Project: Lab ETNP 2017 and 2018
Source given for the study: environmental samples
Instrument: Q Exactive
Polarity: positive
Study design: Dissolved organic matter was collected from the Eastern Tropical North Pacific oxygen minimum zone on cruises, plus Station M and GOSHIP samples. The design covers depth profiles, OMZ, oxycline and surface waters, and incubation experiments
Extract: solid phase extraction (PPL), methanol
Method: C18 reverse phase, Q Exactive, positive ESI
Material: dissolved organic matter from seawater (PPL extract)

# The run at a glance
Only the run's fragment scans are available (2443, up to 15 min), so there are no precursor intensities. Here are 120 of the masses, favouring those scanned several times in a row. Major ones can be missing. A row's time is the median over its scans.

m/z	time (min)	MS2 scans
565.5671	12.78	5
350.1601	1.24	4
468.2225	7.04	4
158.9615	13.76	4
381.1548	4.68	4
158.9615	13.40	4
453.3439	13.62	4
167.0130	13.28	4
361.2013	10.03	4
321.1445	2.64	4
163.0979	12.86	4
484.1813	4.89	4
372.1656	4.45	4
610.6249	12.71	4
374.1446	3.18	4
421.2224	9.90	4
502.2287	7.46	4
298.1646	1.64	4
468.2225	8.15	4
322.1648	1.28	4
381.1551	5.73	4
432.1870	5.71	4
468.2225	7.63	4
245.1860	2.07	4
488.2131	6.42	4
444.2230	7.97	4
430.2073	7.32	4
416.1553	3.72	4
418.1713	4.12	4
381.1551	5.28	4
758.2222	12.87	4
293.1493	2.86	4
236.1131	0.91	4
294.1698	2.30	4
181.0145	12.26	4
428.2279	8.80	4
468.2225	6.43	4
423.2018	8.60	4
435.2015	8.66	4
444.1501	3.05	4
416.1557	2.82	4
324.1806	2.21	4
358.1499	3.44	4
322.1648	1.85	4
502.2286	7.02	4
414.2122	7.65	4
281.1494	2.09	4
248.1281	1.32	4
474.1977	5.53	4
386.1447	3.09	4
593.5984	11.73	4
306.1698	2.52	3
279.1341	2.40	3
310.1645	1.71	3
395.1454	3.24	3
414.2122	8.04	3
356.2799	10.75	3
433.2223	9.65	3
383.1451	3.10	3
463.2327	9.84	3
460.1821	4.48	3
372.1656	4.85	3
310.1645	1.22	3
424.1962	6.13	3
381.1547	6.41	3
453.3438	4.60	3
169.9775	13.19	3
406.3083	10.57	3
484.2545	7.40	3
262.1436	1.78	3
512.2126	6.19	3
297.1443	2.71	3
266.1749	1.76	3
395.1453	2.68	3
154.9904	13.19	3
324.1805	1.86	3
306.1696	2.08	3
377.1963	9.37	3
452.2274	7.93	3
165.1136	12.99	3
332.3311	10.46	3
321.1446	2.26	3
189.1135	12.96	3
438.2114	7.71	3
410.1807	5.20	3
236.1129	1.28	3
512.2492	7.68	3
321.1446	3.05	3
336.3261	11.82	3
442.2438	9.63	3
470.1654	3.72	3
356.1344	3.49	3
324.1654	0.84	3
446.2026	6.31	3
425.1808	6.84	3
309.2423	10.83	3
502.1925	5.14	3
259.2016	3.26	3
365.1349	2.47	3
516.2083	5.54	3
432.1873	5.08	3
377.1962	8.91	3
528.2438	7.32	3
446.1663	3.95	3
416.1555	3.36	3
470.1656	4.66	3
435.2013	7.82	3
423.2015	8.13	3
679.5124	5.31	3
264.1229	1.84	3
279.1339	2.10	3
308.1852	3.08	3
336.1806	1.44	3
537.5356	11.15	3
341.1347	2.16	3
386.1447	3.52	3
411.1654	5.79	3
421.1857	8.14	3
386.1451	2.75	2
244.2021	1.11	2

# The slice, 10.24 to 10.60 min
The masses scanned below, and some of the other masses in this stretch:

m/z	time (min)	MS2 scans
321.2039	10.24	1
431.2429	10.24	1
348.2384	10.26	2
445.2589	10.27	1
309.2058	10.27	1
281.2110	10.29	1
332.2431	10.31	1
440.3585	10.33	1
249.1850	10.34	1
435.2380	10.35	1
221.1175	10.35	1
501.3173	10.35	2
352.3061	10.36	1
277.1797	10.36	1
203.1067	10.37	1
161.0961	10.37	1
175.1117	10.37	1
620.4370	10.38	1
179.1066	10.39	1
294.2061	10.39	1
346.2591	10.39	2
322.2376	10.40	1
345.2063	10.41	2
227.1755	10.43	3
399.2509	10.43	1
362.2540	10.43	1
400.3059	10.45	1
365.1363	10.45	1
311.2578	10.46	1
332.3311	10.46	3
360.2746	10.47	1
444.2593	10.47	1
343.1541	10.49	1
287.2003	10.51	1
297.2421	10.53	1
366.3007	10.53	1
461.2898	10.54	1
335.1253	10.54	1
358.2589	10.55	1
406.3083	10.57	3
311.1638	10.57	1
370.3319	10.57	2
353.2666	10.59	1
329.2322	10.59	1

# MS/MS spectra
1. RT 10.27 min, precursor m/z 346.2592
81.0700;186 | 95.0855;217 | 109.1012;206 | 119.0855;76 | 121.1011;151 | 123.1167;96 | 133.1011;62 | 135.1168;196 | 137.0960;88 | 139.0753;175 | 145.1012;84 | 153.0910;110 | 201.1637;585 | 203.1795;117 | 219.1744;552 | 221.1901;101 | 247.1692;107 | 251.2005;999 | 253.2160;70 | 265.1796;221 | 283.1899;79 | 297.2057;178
Composition C18H36NO5+; not identified further.
Annotated peaks:
- 297.2057 = C17H29O4+
- 283.1899 = C16H27O4+
- 265.1796 = C16H25O3+
- 253.2160 = C16H29O2+ loss of C2H7NO3
- 251.2005 = C16H27O2+
- 247.1692 = C16H23O2+
- 221.1901 = C15H25O+
- 219.1744 = C15H23O+
- 203.1795 = C15H23+
- 201.1637 = C15H21+
- 153.0910 = C9H13O2+
- 145.1012 = C11H13+
- 139.0753 = C8H11O2+
- 137.0960 = C9H13O+
- 135.1168 = C10H15+
- 133.1011 = C10H13+
- 123.1167 = C9H15+
- 121.1011 = C9H13+
- 119.0855 = C9H11+
- 109.1012 = C8H13+
- 95.0855 = C7H11+
- 81.0700 = C6H9+

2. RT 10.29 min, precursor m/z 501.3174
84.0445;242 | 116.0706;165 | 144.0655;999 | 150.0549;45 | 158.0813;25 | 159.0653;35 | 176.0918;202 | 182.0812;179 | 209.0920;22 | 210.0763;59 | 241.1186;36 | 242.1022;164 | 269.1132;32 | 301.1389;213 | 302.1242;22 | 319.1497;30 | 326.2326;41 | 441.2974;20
Likely formula C25H44N2O8 ([M+H]+, ion C25H45N2O8+). Class: Carboxylic acids and derivatives.
Annotated peaks:
- 326.2326 = C18H32NO4+
- 301.1389 = C13H21N2O6+
- 242.1022 = C11H16NO5+
- 210.0763 = C10H12NO4+
- 182.0812 = C9H12NO3+
- 176.0918 = C7H14NO4+
- 150.0549 = C8H8NO2+
- 144.0655 = C6H10NO3+
- 116.0706 = C5H10NO2+
- 84.0445 = C4H6NO+
Candidates for C25H44N2O8 [M+H]+, with the chance of each:
- 0.17 CCCCCCCCCCCC(=O)NC(CCC(=O)NC(CCC(=O)OC)C(=O)OC)C(=O)OC (in silico)
- 0.83 none of these

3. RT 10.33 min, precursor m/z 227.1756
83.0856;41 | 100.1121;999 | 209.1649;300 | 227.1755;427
Composition C12H23N2O2+; not identified further.
Annotated peaks:
- 227.1755 = precursor
- 209.1649 = C12H21N2O+ loss of H2O
- 100.1121 = C6H14N+
- 83.0856 = C6H11+

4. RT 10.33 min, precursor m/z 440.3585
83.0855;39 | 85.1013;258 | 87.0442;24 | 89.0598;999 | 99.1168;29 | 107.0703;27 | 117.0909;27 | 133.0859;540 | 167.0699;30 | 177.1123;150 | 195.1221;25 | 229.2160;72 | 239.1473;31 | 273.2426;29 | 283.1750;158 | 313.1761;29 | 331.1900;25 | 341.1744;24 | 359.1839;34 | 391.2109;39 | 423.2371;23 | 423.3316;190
Likely formula C22H46O7 ([M+NH4]+, ion C22H50NO7+). Class: Organooxygen compounds.
Annotated peaks:
- 423.3316 = C22H47O7+ loss of NH3
- 283.1750 = C12H27O7+
- 229.2160 = C14H29O2+
- 177.1123 = C8H17O4+
- 133.0859 = C6H13O3+
- 89.0598 = C4H9O2+
- 85.1013 = C6H13+
Candidates for C22H46O7 [M+NH4]+, with the chance of each:
- 0.44 CCCCCCCCCCOCCOCCOCCOCCOCCOCCO
- 0.05 CC(C)CCCCCCCOCCOCCOCCOCCOCCOCCO
- 0.51 none of these

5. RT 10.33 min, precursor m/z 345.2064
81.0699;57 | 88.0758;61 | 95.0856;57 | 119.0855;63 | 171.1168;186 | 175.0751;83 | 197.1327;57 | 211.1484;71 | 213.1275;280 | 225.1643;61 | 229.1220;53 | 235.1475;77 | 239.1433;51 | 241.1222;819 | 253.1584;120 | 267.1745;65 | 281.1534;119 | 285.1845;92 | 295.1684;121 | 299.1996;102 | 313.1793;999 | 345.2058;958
Composition C21H29O4+; not identified further.
Annotated peaks:
- 345.2058 = precursor
- 313.1793 = C20H25O3+ loss of CH4O
- 299.1996 = C20H27O2+ loss of CH2O2
- 295.1684 = C20H23O2+
- 285.1845 = C19H25O2+ loss of C2H4O2
- 281.1534 = C19H21O2+
- 267.1745 = C19H23O+ loss of C2H6O3
- 253.1584 = C18H21O+ loss of C3H8O3
- 241.1222 = C16H17O2+
- 239.1433 = C17H19O+
- 235.1475 = C18H19+
- 229.1220 = C15H17O2+
- 225.1643 = C17H21+
- 213.1275 = C15H17O+
- 211.1484 = C16H19+
- 197.1327 = C15H17+
- 175.0751 = C11H11O2+
- 171.1168 = C13H15+
- 119.0855 = C9H11+
- 95.0856 = C7H11+
- 81.0699 = C6H9+

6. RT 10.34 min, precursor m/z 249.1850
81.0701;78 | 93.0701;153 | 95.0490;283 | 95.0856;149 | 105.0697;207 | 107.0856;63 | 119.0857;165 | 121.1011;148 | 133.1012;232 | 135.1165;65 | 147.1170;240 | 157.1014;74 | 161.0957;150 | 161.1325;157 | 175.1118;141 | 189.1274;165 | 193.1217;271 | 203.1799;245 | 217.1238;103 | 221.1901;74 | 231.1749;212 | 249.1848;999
Composition C16H25O2+; not identified further.
Annotated peaks:
- 249.1848 = precursor
- 231.1749 = C16H23O+ loss of H2O
- 221.1901 = C15H25O+ loss of CO
- 203.1799 = C15H23+ loss of CH2O2
- 193.1217 = C12H17O2+ loss of C4H8
- 189.1274 = C13H17O+ loss of C3H8O
- 175.1118 = C12H15O+ loss of C4H10O
- 161.1325 = C12H17+ loss of C4H8O2
- 161.0957 = C11H13O+ loss of C5H12O
- 147.1170 = C11H15+
- 135.1165 = C10H15+
- 133.1012 = C10H13+
- 121.1011 = C9H13+
- 119.0857 = C9H11+
- 107.0856 = C8H11+
- 105.0697 = C8H9+
- 95.0856 = C7H11+
- 95.0490 = C6H7O+
- 93.0701 = C7H9+
- 81.0701 = C6H9+

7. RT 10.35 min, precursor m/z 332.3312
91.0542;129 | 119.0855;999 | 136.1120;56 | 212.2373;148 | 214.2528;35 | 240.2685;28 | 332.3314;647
Composition C23H42N+; not identified further. Class: Benzene and substituted derivatives.
Annotated peaks:
- 332.3314 = precursor
- 212.2373 = C14H30N+
- 136.1120 = C9H14N+
- 119.0855 = C9H11+
- 91.0542 = C7H7+

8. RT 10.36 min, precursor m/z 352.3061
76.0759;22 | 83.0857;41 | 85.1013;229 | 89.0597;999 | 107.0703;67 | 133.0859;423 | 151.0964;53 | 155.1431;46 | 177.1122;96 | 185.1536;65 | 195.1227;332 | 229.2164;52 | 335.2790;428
Likely formula C18H38O5 ([M+NH4]+, ion C18H42NO5+). Class: Organooxygen compounds.
Annotated peaks:
- 335.2790 = C18H39O5+ loss of NH3
- 195.1227 = C8H19O5+
- 185.1536 = C11H21O2+
- 155.1431 = C10H19O+
- 151.0964 = C6H15O4+
- 107.0703 = C4H11O3+
- 85.1013 = C6H13+
- 83.0857 = C6H11+
Candidates for C18H38O5 [M+NH4]+, with the chance of each:
- 0.37 2-[2-[2-(2-decoxyethoxy)ethoxy]ethoxy]ethanol, CCCCCCCCCCOCCOCCOCCOCCO
- 0.05 2-[2-[2-[2-(8-methylnonoxy)ethoxy]ethoxy]ethoxy]ethanol, CC(C)CCCCCCCOCCOCCOCCOCCO
- 0.58 none of these

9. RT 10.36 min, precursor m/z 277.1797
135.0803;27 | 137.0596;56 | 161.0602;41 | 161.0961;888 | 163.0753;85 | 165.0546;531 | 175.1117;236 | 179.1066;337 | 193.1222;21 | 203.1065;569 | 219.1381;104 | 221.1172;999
Composition C17H25O3+; not identified further.
Annotated peaks:
- 221.1172 = C13H17O3+ loss of C4H8
- 219.1381 = C14H19O2+ loss of C3H6O
- 203.1065 = C13H15O2+ loss of C4H10O
- 179.1066 = C11H15O2+ loss of C6H10O
- 175.1117 = C12H15O+
- 165.0546 = C9H9O3+
- 163.0753 = C10H11O2+
- 161.0961 = C11H13O+
- 161.0602 = C10H9O2+
- 137.0596 = C8H9O2+

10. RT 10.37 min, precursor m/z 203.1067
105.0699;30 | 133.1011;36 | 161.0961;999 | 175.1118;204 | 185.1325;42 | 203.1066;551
Composition C13H15O2+; not identified further.
Annotated peaks:
- 203.1066 = precursor
- 175.1118 = C12H15O+ loss of CO
- 161.0961 = C11H13O+ loss of C2H2O

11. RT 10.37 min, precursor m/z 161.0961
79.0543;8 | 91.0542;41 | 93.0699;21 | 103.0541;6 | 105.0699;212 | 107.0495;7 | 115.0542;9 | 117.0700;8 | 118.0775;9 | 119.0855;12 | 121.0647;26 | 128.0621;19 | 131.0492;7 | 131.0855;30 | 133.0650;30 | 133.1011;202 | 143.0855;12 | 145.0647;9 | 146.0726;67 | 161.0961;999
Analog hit: 4-Phenyl-3-buten-2-one | CC(=O)C=Cc1ccccc1 | [M+H]+ | delta +14.0157 | +CH2. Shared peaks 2, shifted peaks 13. That gives C11H12O ([M+H]+). Probably one more CH2 (methylated form or homolog); the site is not known. The formula is firmer than the structure.
Annotated peaks:
- 161.0961 = precursor
- 146.0726 = C10H10O+•
- 145.0647 = C10H9O+ loss of CH4
- 143.0855 = C11H11+ loss of H2O
- 133.1011 = C10H13+ loss of CO
- 131.0855 = C10H11+ loss of CH2O
- 131.0492 = C9H7O+ loss of C2H6
- 121.0647 = C8H9O+ loss of C3H4
- 119.0855 = C9H11+ loss of C2H2O
- 117.0700 = C9H9+ loss of C2H4O
- 115.0542 = C9H7+ loss of C2H6O
- 107.0495 = C7H7O+ loss of C4H6
- 105.0699 = C8H9+ loss of C3H4O
- 103.0541 = C8H7+ loss of C3H6O
- 93.0699 = C7H9+ loss of C4H4O
- 91.0542 = C7H7+ loss of C4H6O
- 79.0543 = C6H7+ loss of C5H6O

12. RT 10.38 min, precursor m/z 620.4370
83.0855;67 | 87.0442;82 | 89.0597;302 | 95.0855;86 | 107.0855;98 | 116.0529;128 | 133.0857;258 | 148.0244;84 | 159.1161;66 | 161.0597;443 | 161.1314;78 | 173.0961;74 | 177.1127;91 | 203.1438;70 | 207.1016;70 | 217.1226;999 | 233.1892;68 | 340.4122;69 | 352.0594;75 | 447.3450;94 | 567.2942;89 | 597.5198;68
Likely formula C32H58O10 ([M+NH4]+, ion C32H62NO10+). Class: Benzene and substituted derivatives.
Annotated peaks:
- 233.1892 = C16H25O+
- 217.1226 = C14H17O2+
- 207.1016 = C12H15O3+
- 203.1438 = C14H19O+
- 177.1127 = C8H17O4+
- 173.0961 = C12H13O+
- 161.0597 = C10H9O2+
- 159.1161 = C12H15+
- 133.0857 = C6H13O3+
- 107.0855 = C8H11+
- 95.0855 = C7H11+
- 89.0597 = C4H9O2+
- 87.0442 = C4H7O2+
- 83.0855 = C6H11+
Candidates for C32H58O10 [M+NH4]+, with the chance of each:
- 0.17 Igepal CA, CC(C)(C)CC(C)(C)c1ccc(OCCOCCOCCOCCOCCOCCOCCOCCOCCO)cc1
- 0.11 CC(C)(C)c1ccc(OCCOCCOCCOCCOCCOCCOCCOCCOCCO)c(C(C)(C)C)c1
- 0.72 none of these

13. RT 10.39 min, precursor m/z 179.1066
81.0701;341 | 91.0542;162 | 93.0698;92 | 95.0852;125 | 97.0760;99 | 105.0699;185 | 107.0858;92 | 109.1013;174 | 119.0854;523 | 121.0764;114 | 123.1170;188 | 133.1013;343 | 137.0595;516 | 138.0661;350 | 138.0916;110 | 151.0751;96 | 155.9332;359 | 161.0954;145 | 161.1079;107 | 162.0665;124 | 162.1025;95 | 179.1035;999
Composition C11H15O2+; not identified further.
Annotated peaks:
- 161.0954 = C11H13O+ loss of H2O
- 151.0751 = C9H11O2+ loss of C2H4
- 137.0595 = C8H9O2+ loss of C3H6
- 133.1013 = C10H13+ loss of CH2O2
- 123.1170 = C9H15+ loss of C2O2
- 119.0854 = C9H11+ loss of C2H4O2
- 109.1013 = C8H13+ loss of C3H2O2
- 107.0858 = C8H11+ loss of C3H4O2
- 105.0699 = C8H9+ loss of C3H6O2
- 95.0852 = C7H11+ loss of C4H4O2
- 93.0698 = C7H9+ loss of C4H6O2
- 91.0542 = C7H7+ loss of C4H8O2
- 81.0701 = C6H9+ loss of C5H6O2
Candidates, with the chance of each:
- 0.11 Loliolide, CC1(C)CC(O)CC2(C)OC(=O)C=C12 as [M+H-H2O]+
- 0.04 CC=CCC1=C(C)CC2OC(=O)C12 as [M+H]+
- 0.85 none of these

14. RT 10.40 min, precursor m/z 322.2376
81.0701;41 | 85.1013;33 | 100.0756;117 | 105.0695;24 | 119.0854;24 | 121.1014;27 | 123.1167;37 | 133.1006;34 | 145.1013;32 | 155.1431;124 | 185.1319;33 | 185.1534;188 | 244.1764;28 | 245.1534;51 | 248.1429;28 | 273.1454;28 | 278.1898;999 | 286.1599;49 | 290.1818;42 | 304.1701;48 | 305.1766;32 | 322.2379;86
Composition C19H32NO3+; not identified further.

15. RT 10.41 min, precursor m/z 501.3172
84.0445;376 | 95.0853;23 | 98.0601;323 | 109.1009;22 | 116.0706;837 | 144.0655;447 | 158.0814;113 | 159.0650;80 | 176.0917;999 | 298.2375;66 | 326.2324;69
Likely formula C25H44N2O8 ([M+H]+, ion C25H45N2O8+). Class: Carboxylic acids and derivatives.
Annotated peaks:
- 326.2324 = C18H32NO4+
- 298.2375 = C17H32NO3+
- 176.0917 = C7H14NO4+
- 159.0650 = C7H11O4+
- 158.0814 = C7H12NO3+
- 144.0655 = C6H10NO3+
- 116.0706 = C5H10NO2+
- 98.0601 = C5H8NO+
- 84.0445 = C4H6NO+

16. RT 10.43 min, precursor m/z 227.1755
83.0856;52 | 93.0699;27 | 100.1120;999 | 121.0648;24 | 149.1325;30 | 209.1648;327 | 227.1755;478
Composition C12H23N2O2+; not identified further.
Annotated peaks:
- 227.1755 = precursor
- 209.1648 = C12H21N2O+ loss of H2O
- 100.1120 = C6H14N+
- 83.0856 = C6H11+

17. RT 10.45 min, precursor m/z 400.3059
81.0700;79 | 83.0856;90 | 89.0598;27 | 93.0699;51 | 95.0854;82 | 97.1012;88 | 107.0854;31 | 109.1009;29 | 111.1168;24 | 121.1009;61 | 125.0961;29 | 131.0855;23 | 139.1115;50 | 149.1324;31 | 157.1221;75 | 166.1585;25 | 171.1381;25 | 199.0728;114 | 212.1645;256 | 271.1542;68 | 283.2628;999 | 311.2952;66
Tentative composition C22H42NO5+.
Annotated peaks:
- 311.2952 = C20H39O2+ loss of C2H3NO3
- 283.2628 = C18H35O2+
- 271.1542 = C14H23O5+
- 212.1645 = C12H22NO2+
- 157.1221 = C9H17O2+
- 139.1115 = C9H15O+
- 121.1009 = C9H13+
- 97.1012 = C7H13+
- 95.0854 = C7H11+
- 93.0699 = C7H9+
- 83.0856 = C6H11+
- 81.0700 = C6H9+

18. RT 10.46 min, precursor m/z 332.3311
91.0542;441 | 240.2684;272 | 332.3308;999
Benzyl-dimethyl-tetradecylammonium, CCCCCCCCCCCCCC[N+](C)(C)Cc1ccccc1 or a close isomer (C23H42N, [M]+). Class: Benzene and substituted derivatives.
Annotated peaks:
- 332.3308 = precursor
- 240.2684 = C16H34N+ loss of C7H8
- 91.0542 = C7H7+

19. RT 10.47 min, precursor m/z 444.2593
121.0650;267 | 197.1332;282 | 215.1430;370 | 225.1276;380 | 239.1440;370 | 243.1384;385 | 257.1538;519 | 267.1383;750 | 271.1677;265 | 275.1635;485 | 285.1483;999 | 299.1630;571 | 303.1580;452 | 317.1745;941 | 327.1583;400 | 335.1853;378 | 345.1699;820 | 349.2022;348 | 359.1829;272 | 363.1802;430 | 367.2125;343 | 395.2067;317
Likely formula C22H34O8 ([M+NH4]+, ion C22H38NO8+).
Annotated peaks:
- 395.2067 = C21H31O7+
- 367.2125 = C20H31O6+ loss of C2H7NO2
- 363.1802 = C20H27O6+
- 349.2022 = C20H29O5+
- 345.1699 = C20H25O5+
- 335.1853 = C19H27O5+
- 327.1583 = C20H23O4+
- 317.1745 = C19H25O4+
- 299.1630 = C19H23O3+
- 243.1384 = C16H19O2+
- 239.1440 = C17H19O+
- 225.1276 = C16H17O+
- 215.1430 = C15H19O+
- 197.1332 = C15H17+
- 121.0650 = C8H9O+

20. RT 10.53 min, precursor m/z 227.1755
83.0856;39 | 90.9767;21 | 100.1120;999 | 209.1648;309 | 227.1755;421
Composition C12H23N2O2+; not identified further.
Annotated peaks:
- 227.1755 = precursor
- 209.1648 = C12H21N2O+ loss of H2O
- 100.1120 = C6H14N+

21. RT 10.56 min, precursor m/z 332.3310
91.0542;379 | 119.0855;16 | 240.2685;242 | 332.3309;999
Benzyl-dimethyl-tetradecylammonium, CCCCCCCCCCCCCC[N+](C)(C)Cc1ccccc1 or a close isomer (C23H42N, [M]+). Class: Benzene and substituted derivatives.
Annotated peaks:
- 332.3309 = precursor
- 240.2685 = C16H34N+ loss of C7H8
- 119.0855 = C9H11+
- 91.0542 = C7H7+

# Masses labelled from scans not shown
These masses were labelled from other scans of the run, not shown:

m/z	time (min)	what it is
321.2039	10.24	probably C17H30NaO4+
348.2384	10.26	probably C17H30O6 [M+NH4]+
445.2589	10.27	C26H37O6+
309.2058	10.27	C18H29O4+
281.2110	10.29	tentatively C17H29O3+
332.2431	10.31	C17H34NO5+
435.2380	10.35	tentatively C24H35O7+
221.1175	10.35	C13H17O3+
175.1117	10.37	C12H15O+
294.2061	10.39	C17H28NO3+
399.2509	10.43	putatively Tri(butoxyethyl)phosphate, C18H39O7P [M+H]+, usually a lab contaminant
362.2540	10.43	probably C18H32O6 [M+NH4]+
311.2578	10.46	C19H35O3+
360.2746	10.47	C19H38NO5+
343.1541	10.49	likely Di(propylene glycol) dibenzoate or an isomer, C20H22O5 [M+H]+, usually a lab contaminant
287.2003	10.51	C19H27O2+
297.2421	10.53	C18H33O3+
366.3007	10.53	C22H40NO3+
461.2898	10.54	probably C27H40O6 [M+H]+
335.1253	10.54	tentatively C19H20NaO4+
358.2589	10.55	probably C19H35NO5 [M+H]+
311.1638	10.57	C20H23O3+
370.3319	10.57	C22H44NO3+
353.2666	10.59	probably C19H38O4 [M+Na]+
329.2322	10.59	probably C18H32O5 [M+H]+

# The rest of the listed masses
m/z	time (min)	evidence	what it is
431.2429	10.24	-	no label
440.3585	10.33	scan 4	probably C22H46O7 [M+NH4]+
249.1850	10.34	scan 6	C16H25O2+
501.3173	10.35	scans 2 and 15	probably C25H44N2O8 [M+H]+
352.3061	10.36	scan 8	probably C18H38O5 [M+NH4]+
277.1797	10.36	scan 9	C17H25O3+
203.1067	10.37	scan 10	C13H15O2+
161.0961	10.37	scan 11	probably C11H12O [M+H]+
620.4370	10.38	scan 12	probably C32H58O10 [M+NH4]+
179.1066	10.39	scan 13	C11H15O2+
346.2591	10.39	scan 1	C18H36NO5+
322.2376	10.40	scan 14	probably C19H32NO3+
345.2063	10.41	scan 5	C21H29O4+
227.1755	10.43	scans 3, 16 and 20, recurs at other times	C12H23N2O2+ (perhaps background, or a peak's tail)
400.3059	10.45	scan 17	tentatively C22H42NO5+
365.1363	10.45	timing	probably [M+Na]+ of the molecule that gives 343.1541 (likely Di(propylene glycol) dibenzoate or an isomer), usually a lab contaminant
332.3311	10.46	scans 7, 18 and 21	Benzyl-dimethyl-tetradecylammonium or an isomer, C23H42N [M]+, usually a lab contaminant
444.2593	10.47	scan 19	probably C22H34O8 [M+NH4]+
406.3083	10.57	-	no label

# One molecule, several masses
- At 10.49 min, 2 masses probably come from one molecule, likely Di(propylene glycol) dibenzoate or an isomer (C20H22O5), usually a lab contaminant: 343.1541 [M+H]+ and 365.1363 [M+Na]+.